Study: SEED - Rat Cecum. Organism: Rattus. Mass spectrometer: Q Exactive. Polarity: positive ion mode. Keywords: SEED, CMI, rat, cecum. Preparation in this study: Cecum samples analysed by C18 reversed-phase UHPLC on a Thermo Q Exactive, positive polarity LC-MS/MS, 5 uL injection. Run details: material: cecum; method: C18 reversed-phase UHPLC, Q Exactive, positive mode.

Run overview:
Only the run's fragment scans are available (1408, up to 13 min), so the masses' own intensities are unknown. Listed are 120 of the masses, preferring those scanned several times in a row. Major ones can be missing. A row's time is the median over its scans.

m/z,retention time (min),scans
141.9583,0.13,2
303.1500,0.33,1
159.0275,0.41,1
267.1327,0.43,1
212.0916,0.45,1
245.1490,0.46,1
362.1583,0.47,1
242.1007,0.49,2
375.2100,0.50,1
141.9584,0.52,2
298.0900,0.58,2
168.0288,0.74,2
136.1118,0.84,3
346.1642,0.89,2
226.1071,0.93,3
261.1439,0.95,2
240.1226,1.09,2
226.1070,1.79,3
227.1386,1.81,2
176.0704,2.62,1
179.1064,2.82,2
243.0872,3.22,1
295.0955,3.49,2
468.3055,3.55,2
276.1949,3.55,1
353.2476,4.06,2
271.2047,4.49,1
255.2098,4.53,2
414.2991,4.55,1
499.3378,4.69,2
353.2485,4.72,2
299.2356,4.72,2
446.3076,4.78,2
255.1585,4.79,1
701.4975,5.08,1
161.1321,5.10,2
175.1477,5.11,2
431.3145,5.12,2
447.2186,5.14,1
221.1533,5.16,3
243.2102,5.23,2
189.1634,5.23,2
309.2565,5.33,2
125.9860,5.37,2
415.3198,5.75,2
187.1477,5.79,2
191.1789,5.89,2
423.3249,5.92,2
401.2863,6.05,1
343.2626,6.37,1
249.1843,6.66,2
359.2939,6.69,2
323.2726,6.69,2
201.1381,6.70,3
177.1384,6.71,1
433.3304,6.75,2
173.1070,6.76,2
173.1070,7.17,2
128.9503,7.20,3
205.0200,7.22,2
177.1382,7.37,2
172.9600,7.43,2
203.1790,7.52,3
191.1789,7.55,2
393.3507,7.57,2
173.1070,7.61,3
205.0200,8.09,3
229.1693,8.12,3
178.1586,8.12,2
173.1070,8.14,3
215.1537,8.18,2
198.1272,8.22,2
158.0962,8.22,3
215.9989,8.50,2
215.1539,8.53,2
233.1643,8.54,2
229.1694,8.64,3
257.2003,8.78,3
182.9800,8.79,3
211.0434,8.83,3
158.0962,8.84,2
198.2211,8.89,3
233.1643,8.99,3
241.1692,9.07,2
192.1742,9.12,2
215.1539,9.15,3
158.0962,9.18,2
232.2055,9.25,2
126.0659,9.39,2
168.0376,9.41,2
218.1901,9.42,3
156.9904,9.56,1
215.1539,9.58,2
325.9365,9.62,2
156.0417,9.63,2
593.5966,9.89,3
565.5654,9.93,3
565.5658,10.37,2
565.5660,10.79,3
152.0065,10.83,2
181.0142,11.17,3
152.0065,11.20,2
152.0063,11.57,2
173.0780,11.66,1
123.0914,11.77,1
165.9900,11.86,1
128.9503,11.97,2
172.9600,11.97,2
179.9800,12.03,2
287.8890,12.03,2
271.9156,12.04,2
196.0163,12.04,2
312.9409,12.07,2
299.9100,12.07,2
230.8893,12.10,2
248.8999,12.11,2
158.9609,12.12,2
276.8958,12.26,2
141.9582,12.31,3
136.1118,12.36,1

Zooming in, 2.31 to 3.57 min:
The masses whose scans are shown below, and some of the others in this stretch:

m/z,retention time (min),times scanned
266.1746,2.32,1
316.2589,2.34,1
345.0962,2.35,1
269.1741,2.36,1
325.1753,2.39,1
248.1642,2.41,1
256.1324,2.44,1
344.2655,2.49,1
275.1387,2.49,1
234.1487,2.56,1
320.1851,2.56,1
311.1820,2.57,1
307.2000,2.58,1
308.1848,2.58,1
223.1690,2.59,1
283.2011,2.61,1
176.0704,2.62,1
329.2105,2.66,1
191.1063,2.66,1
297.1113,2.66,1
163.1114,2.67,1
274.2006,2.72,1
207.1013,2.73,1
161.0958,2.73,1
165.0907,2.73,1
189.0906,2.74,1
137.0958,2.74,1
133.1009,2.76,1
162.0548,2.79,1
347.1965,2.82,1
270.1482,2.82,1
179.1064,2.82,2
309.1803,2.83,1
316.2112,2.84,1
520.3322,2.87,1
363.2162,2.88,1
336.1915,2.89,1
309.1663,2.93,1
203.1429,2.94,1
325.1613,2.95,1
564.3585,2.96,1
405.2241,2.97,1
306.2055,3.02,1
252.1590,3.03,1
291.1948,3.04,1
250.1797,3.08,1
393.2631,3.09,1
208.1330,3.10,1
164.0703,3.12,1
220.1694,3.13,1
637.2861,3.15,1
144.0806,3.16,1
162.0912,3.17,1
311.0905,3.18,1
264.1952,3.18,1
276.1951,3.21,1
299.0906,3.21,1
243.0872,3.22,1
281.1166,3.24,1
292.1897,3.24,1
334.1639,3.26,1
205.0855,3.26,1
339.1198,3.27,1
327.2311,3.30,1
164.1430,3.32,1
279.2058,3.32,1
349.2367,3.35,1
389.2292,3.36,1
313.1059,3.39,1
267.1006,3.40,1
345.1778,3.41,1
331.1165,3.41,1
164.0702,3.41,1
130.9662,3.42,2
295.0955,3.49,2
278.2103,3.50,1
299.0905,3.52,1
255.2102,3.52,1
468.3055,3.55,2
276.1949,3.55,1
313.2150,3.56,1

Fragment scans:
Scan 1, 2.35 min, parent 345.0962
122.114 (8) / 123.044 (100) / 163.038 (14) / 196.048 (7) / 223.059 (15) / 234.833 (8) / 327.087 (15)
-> Likely formula C18H16O7 ([M+H]+, ion C18H17O7+).

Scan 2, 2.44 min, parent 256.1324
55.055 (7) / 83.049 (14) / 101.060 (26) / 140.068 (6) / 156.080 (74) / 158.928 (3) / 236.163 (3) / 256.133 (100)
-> Likely formula C16H18NO2 ([M]+, ion C16H18NO2+).
Possible structures for C16H18NO2 [M]+ (probability):
  O=C(O)CCCC[n+]1ccc(-c2ccccc2)cc1 (in silico) (18%)
  O=C(O)CCCC[n+]1cccc(-c2ccccc2)c1 (in silico) (3%)
  something else (79%)

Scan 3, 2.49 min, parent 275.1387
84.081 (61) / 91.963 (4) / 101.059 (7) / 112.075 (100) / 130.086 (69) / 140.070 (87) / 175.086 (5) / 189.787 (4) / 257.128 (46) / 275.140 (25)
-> Likely formula C15H18N2O3 ([M+H]+, ion C15H19N2O3+).
Possible structures for C15H18N2O3 [M+H]+ (probability):
  O=C(O)CCCCNCC(=O)c1c[nH]c2ccccc12 (in silico) (10%)
  something else (90%)

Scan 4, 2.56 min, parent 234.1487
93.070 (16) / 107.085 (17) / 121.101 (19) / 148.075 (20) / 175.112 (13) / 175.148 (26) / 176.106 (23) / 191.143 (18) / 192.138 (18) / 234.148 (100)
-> Tentative composition C14H20NO2+.

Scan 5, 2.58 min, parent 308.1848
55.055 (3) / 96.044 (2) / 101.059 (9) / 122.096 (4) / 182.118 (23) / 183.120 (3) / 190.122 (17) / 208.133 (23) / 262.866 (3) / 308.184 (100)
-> Composition C17H26NO4+; not identified further.

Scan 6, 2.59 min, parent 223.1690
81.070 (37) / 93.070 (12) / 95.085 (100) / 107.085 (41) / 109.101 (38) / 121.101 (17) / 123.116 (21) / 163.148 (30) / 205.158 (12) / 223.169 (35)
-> Composition C14H23O2+; not identified further.

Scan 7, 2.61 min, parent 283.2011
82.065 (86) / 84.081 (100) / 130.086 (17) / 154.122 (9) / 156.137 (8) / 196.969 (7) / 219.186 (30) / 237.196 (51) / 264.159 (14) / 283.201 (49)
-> Composition C15H27N2O3+; not identified further.

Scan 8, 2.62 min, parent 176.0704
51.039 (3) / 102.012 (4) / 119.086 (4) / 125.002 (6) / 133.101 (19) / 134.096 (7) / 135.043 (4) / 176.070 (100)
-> Composition C10H10NO2+; not identified further. A better scan would help confirm this.

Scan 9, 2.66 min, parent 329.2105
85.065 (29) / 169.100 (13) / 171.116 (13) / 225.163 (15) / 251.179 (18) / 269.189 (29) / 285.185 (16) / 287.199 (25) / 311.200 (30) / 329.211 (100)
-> Composition C21H29O3+; not identified further.

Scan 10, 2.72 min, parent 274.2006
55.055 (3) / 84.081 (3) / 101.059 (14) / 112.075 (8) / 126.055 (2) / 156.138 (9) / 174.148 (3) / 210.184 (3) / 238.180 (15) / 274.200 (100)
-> Peaks explained: 238.180 C14H24NO2+, 156.138 C9H18NO+, 112.075 C6H10NO+, 101.059 C5H9O2+. Composition C14H28NO4+; not identified further.

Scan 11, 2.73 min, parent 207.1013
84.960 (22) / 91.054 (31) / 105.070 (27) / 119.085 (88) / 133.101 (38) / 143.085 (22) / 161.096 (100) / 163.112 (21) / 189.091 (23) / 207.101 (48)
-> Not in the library, but it fragments like 2-Methyl-3-methoxy-4-phenylbutyric acid (COC(Cc1ccccc1)C(C)C(=O)O) offset by -2.0157 = -H2. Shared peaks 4, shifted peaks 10. Formula C12H14O3, [M+H]+. The scaffold is a hypothesis.

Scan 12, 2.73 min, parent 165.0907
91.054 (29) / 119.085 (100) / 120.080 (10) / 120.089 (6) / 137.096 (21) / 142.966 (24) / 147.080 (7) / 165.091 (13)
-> Assigned product ions: 147.080 C10H11O+, 137.096 C9H13O+, 119.085 C9H11+, 91.054 C7H7+. Composition C10H13O2+; not identified further.

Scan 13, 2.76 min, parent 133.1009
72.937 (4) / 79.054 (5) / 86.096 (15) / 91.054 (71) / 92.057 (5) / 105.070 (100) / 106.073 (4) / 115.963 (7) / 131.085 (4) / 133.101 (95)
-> Neutral losses: C2H4 to 105.070, C3H6 to 91.054. Low-mass fragments fit 105.070 C8H9+, 91.054 C7H7+. Commonly read as 91.054 (benzyl or tropylium), though other structures fit.

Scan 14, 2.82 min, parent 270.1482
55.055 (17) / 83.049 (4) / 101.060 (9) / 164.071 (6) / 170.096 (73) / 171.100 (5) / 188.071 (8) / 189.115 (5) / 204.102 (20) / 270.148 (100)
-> Likely formula C17H19NO2 ([M+H]+, ion C17H20NO2+).

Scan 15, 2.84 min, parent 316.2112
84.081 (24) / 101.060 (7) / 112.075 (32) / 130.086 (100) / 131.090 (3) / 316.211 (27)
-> Likely formula C16H29NO5 ([M+H]+, ion C16H30NO5+).

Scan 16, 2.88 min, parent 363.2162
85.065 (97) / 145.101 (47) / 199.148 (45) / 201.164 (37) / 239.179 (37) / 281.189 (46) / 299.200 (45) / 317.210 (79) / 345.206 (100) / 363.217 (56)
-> Peaks explained: 345.206 C21H29O4+, 317.210 C20H29O3+, 145.101 C11H13+, 85.065 C5H9O+. Likely formula C21H30O5 ([M+H]+, ion C21H31O5+).
Possible structures for C21H30O5 [M+H]+ (probability):
  5beta-Dihydroaldosterone, CC12CCC(=O)CC1CCC1C2C(O)CC2(C=O)C(C(=O)CO)CCC12 (10%)
  CC(=O)C1CCC2C3CCC4CC(=O)CCC4(C)C3C(O)CC12C(=O)O (5%)
  something else (85%)

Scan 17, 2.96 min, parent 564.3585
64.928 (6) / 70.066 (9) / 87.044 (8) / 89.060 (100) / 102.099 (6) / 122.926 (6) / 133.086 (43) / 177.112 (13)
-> Assigned product ions: 177.112 C8H17O4+, 133.086 C6H13O3+, 89.060 C4H9O2+. [M+NH4]+ of C24H50O13: dodecaethylene glycol, OCCOCCOCCOCCOCCOCCOCCOCCOCCOCCOCCOCCO.
Possible structures for C24H50O13 [M+NH4]+ (probability):
  dodecaethylene glycol, OCCOCCOCCOCCOCCOCCOCCOCCOCCOCCOCCOCCO (95%)
  something else (5%)

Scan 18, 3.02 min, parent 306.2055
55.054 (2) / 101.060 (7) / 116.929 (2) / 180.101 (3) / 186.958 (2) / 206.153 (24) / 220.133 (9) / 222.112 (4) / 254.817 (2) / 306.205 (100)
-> Composition C18H28NO3+; not identified further.

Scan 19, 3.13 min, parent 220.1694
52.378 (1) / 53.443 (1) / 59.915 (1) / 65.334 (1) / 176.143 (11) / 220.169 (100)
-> Likely formula C14H21NO ([M+H]+, ion C14H22NO+). A better scan would help confirm this.

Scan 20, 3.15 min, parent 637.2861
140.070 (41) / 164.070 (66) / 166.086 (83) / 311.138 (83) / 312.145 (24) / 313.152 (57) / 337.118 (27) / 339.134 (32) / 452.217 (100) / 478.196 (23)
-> Tentative composition C33H41N4O9+. A better scan would help confirm this.

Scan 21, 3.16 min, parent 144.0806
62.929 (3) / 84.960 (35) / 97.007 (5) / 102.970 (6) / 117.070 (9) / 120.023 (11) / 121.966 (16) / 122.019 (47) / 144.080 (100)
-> Composition C10H10N+; not identified further. This ion alone may not settle the call. Much of the strong signal is not assigned to this ion.

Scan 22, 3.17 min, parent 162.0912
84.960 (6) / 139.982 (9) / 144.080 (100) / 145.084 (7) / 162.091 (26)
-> [M+H]+ of C10H11NO, probably Indole-3-ethanol, OCCc1c[nH]c2ccccc12. Likely class: Indoles and derivatives.
Possible structures for C10H11NO [M+H]+ (probability):
  Indole-3-ethanol, OCCc1c[nH]c2ccccc12 (73%)
  something else (27%)

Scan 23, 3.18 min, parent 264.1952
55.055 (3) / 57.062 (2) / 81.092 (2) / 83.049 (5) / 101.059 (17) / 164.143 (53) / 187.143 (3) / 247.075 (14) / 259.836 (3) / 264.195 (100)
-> Peaks explained: 164.143 C11H18N+, 101.059 C5H9O2+. Tentative composition C16H26NO2+.

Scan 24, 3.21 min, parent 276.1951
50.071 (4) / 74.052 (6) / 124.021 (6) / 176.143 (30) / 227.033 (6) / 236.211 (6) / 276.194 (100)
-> Likely formula C17H25NO2 ([M+H]+, ion C17H26NO2+).

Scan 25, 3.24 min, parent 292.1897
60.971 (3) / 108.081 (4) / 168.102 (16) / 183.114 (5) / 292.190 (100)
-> Peaks explained: 168.102 C9H14NO2+, 108.081 C7H10N+. Tentative composition C17H26NO3+.

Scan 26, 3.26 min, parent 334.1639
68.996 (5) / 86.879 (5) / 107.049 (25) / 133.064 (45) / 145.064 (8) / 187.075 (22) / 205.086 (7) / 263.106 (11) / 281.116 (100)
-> Composition C18H24NO5+; not identified further.

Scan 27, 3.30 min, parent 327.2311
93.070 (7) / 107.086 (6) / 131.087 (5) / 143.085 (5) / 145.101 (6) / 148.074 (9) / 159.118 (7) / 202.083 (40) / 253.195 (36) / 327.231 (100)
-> Low-mass fragments fit 145.101 C11H13+, 143.085 C11H11+, 107.086 C8H11+, 93.070 C7H9+.

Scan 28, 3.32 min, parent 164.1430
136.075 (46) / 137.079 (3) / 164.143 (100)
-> Composition C11H18N+; not identified further.

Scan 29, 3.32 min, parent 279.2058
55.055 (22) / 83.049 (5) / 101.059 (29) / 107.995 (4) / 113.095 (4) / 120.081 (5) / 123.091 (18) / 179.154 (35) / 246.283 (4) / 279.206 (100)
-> Tentative composition C16H27N2O2+.

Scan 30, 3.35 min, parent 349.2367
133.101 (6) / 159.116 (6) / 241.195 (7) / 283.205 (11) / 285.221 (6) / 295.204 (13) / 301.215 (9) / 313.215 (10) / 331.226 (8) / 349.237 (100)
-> Peaks explained: 295.204 C21H27O+, 283.205 C20H27O+. Tentatively Alfadolone, CC12CC(=O)C3C(CCC4CC(O)CCC43C)C1CCC2C(=O)CO (C21H32O4, [M+H]+). Likely class: Steroids and steroid derivatives.
Possible structures for C21H32O4 [M+H]+ (probability):
  Alfadolone, CC12CC(=O)C3C(CCC4CC(O)CCC43C)C1CCC2C(=O)CO (61%)
  CC(=O)C1(O)CCC2C3CCC4CC(O)CCC4(C)C3C(=O)CC21C (7%)
  CC12CCCCC1CCC1C2C2CC3(C(O)O2)C(C(=O)CO)CCC13 (5%)
  CC12CCC(O)CC1CCC1C2C(=O)CC2(C)C1CCC(=O)C2(C)O (4%)
  something else (23%)

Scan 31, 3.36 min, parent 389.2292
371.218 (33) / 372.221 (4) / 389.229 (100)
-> [M+Na]+ of C21H34O5; a weak lead is Arbaprostil, CCCCCC(C)(O)C=CC1C(O)CC(=O)C1CC=CCCCC(=O)O or something close to it.
Possible structures for C21H34O5 [M+Na]+ (probability):
  Arbaprostil, CCCCCC(C)(O)C=CC1C(O)CC(=O)C1CC=CCCCC(=O)O (48%)
  15(R)-15-methyl Prostaglandin D2, CCCCCC(C)(O)C=CC1C(=O)CC(O)C1CC=CCCCC(=O)O (8%)
  CCCCC(C)C(O)C=CC1C(O)CC(=O)C1CC=CCCCC(=O)O (5%)
  something else (39%)

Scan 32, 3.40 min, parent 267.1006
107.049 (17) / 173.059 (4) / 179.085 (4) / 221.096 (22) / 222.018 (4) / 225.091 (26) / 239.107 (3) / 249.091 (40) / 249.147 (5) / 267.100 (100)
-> Composition C17H15O3+; not identified further.

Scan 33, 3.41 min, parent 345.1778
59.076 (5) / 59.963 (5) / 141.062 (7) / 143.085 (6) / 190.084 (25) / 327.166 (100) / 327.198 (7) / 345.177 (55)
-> Tentative composition C17H26N2NaO4+. This ion alone may not settle the call.

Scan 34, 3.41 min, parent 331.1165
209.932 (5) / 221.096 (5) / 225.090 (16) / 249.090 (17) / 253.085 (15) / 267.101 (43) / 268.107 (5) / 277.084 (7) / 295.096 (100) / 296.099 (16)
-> Assigned product ions: 295.096 C18H15O4+, 267.101 C17H15O3+, 253.085 C16H13O3+, 249.090 C17H13O2+, 225.090 C15H13O2+, 221.096 C16H13O+. Likely formula C18H18O6 ([M+H]+, ion C18H19O6+).
Possible structures for C18H18O6 [M+H]+ (probability):
  O=C(O)CCc1ccc(O)c(-c2cc(CCC(=O)O)ccc2O)c1 (26%)
  O=C(O)CCc1ccc(Oc2cc(CCC(=O)O)ccc2O)cc1 (8%)
  something else (66%)

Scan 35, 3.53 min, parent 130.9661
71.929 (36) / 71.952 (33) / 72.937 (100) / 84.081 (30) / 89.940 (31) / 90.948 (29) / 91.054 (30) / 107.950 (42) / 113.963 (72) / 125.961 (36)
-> Likely inorganic or metal-containing ion.

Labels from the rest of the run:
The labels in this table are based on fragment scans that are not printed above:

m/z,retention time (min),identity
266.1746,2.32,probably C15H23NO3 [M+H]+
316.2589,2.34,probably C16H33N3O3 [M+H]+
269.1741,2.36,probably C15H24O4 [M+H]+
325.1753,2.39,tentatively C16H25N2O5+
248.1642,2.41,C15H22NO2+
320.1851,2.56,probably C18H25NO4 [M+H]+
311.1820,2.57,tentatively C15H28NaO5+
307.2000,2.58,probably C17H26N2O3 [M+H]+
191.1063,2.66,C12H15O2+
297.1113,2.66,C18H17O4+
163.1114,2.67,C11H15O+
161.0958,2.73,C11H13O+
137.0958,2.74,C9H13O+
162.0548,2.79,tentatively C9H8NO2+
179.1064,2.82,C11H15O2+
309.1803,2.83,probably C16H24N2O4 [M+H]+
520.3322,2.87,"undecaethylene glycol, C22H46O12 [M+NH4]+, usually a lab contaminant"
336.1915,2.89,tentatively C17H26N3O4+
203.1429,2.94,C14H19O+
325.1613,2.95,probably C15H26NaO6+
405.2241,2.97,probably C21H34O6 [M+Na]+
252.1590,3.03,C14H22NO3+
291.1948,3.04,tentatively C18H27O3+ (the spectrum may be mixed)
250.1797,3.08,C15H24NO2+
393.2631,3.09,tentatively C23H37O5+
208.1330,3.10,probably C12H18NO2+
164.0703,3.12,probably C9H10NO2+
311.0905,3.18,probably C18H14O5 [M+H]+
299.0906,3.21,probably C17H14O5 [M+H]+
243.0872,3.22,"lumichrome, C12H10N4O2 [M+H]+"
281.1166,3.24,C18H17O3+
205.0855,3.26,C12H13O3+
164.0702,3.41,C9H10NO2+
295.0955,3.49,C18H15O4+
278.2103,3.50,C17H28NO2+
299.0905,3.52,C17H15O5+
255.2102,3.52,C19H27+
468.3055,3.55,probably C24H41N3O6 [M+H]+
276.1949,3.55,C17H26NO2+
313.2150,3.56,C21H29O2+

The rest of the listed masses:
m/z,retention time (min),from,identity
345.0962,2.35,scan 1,probably C18H16O7 [M+H]+
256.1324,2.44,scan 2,probably C16H18NO2 [M]+
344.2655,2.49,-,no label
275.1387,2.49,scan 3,probably C15H18N2O3 [M+H]+
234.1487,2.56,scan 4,tentatively C14H20NO2+
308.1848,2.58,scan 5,C17H26NO4+
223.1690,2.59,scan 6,C14H23O2+
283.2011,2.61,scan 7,C15H27N2O3+
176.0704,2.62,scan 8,probably C10H10NO2+
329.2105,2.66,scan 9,C21H29O3+
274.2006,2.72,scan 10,C14H28NO4+
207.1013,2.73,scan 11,probably C12H14O3 [M+H]+
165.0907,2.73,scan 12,C10H13O2+
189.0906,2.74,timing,probably [M+H-H2O]+ of the molecule that gives 207.1013 (C12H14O3)
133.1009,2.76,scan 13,no label
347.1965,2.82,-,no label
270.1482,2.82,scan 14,probably C17H19NO2 [M+H]+
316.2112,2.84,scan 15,probably C16H29NO5 [M+H]+
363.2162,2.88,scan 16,probably C21H30O5 [M+H]+
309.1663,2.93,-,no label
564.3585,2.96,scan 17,"dodecaethylene glycol, C24H50O13 [M+NH4]+, usually a lab contaminant"
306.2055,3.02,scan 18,C18H28NO3+
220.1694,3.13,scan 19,probably C14H21NO [M+H]+
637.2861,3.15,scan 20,tentatively C33H41N4O9+
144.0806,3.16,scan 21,probably C10H10N+ (the spectrum may be mixed)
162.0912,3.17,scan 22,"likely Indole-3-ethanol, C10H11NO [M+H]+"
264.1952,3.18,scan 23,tentatively C16H26NO2+
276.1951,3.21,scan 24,probably C17H25NO2 [M+H]+
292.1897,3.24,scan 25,tentatively C17H26NO3+
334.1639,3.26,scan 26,C18H24NO5+
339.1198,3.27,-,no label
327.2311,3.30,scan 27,no label
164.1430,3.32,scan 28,probably C11H18N+
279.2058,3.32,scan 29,tentatively C16H27N2O2+
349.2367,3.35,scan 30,"tentatively Alfadolone, C21H32O4 [M+H]+"
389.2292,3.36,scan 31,"tentatively Arbaprostil or an isomer, C21H34O5 [M+Na]+"
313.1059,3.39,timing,probably [M+H-H2O]+ of the molecule that gives 331.1165 (C18H18O6)
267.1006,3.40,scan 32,C17H15O3+
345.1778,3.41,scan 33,tentatively C17H26N2NaO4+
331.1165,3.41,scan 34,probably C18H18O6 [M+H]+
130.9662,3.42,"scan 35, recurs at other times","probably an inorganic or metal-containing ion (perhaps background, or a peak's tail)"

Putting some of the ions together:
- At 2.73 min, 2 masses probably come from one molecule, C12H14O3: 207.1013 [M+H]+ and 189.0906 [M+H-H2O]+.
- At 3.41 min, 2 masses probably come from one molecule, C18H18O6: 331.1165 [M+H]+ and 313.1059 [M+H-H2O]+.